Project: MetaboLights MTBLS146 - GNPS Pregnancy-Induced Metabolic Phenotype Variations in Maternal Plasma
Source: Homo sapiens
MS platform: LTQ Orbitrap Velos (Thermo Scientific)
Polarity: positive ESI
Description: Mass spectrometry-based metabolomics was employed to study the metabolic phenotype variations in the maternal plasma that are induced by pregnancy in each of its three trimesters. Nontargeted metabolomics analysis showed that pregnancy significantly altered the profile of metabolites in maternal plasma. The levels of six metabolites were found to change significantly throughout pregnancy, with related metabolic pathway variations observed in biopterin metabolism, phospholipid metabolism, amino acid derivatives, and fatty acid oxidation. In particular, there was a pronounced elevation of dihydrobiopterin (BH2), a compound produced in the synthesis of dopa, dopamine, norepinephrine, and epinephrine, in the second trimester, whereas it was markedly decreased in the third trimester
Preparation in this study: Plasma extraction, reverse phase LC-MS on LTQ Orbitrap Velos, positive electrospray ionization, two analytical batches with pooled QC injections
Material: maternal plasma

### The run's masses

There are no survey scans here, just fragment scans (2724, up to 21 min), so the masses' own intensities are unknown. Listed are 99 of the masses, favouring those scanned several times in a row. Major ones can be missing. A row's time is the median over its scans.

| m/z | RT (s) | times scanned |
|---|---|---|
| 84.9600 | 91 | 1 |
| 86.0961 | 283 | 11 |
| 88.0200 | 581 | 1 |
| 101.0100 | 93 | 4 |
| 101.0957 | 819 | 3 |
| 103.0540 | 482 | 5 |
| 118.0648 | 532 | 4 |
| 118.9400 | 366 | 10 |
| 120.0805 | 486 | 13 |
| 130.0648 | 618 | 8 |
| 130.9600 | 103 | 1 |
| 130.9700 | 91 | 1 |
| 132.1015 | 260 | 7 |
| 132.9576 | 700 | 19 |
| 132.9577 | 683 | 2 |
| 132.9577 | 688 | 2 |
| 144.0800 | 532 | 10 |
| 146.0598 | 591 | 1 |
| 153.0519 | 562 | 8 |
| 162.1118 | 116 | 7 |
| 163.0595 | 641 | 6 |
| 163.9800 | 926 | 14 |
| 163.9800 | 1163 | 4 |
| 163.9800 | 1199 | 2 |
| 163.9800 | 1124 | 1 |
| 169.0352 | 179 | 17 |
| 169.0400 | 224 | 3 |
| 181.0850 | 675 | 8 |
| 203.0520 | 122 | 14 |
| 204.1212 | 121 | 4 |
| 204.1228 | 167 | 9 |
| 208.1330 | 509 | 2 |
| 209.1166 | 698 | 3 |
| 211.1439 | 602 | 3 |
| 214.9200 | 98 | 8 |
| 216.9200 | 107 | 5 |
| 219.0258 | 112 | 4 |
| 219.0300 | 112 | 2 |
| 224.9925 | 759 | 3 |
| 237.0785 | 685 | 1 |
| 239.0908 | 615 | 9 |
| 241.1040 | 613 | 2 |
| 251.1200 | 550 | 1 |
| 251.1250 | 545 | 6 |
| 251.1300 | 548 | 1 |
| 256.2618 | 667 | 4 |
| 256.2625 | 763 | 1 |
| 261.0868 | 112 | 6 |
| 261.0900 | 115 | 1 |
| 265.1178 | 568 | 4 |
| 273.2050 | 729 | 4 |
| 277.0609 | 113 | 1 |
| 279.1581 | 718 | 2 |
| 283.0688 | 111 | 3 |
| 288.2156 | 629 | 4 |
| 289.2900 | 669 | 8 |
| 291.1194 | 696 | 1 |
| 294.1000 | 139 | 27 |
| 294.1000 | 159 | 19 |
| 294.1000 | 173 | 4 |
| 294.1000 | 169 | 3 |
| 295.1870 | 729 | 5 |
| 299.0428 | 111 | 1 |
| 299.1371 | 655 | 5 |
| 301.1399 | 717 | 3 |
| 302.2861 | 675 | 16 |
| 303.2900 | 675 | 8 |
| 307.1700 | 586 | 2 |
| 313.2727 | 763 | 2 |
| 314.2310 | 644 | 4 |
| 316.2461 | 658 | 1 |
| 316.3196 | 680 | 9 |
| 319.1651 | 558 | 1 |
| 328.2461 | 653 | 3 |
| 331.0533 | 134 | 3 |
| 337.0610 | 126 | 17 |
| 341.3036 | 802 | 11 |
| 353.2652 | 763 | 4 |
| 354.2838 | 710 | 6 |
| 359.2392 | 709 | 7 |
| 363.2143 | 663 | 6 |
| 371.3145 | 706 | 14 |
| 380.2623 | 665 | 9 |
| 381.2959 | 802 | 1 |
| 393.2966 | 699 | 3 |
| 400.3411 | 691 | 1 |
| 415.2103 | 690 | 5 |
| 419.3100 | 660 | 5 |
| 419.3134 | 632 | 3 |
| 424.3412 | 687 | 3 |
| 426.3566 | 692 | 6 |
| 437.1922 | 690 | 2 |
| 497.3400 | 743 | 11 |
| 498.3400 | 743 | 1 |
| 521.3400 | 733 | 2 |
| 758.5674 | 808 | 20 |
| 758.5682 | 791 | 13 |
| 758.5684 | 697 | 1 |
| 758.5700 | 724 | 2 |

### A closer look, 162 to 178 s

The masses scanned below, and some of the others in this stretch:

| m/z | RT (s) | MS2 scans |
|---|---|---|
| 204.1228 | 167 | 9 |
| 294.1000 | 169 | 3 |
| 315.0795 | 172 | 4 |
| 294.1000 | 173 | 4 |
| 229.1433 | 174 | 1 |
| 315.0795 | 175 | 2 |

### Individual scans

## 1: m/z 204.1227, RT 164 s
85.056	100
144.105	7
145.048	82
Ion formula probably C9H18NO4+. A better scan would help confirm this. Much of the strong signal is not assigned to this ion.

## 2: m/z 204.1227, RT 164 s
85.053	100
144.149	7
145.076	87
Ion formula probably C9H18NO4+. A better scan would help confirm this. (p = 0.71)

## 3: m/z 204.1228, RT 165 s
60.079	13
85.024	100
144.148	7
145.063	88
Ion formula probably C9H18NO4+. Much of the strong signal is not assigned to this ion.

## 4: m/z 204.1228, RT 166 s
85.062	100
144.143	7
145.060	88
Ion formula probably C9H18NO4+. A better scan would help confirm this. Much of the strong signal is not assigned to this ion.

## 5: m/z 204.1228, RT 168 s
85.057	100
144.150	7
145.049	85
Ion formula probably C9H18NO4+. A better scan would help confirm this. Much of the strong signal is not assigned to this ion.

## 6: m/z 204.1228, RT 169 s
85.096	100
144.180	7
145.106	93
Ion formula probably C9H18NO4+. A better scan would help confirm this. Much of the strong signal is not assigned to this ion.

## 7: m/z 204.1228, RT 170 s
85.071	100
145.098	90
Ion formula probably C9H18NO4+. A better scan would help confirm this. Much of the strong signal is not assigned to this ion.

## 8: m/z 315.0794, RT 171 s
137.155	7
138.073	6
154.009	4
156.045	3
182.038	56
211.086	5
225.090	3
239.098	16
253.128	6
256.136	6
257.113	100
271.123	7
Ion formula probably C10H16N2NaO8+. A better scan would help confirm this. Much of the strong signal is not assigned to this ion.

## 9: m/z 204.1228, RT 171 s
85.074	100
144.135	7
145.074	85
Ion formula probably C9H18NO4+. A better scan would help confirm this.

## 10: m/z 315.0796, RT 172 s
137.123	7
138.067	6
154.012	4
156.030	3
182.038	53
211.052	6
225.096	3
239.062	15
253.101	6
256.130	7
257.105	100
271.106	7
Ion formula probably C10H16N2NaO8+. A better scan would help confirm this. Much of the strong signal is not assigned to this ion.

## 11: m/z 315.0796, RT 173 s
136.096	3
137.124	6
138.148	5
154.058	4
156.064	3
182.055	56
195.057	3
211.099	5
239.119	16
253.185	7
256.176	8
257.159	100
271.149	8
Ion formula probably C10H16N2NaO8+. A better scan would help confirm this. Much of the strong signal is not assigned to this ion.

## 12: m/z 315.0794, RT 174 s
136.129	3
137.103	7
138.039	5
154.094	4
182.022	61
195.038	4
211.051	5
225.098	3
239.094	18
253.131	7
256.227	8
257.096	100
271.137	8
Ion formula probably C10H16N2NaO8+. A better scan would help confirm this. Much of the strong signal is not assigned to this ion.

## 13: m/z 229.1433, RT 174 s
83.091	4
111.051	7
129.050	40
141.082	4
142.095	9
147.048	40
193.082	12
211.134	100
Ion formula C12H21O4+; adduct and structure open. A better scan would help confirm this. (p = 0.91).
Annotated peaks: 211.134 = C12H19O3+

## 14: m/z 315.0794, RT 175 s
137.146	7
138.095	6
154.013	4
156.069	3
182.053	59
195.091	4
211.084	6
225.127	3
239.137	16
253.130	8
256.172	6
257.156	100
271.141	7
Ion formula probably C10H16N2NaO8+. A better scan would help confirm this. Much of the strong signal is not assigned to this ion.

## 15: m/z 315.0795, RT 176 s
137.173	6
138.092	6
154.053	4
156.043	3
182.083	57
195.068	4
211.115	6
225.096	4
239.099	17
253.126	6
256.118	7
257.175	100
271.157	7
Ion formula probably C10H16N2NaO8+. A better scan would help confirm this. Much of the strong signal is not assigned to this ion.

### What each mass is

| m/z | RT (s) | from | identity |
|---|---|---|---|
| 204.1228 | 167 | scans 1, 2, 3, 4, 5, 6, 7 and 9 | tentatively C9H18NO4+ (the spectrum may be mixed) |
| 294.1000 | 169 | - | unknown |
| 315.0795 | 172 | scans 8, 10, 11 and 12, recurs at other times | tentatively C10H16N2NaO8+ (the spectrum may be mixed) (perhaps background, or a peak's tail) |
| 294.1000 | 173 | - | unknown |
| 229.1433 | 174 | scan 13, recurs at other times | probably C12H21O4+ (perhaps background, or a peak's tail) |
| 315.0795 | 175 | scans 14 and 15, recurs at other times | tentatively C10H16N2NaO8+ (the spectrum may be mixed) (perhaps background, or a peak's tail) |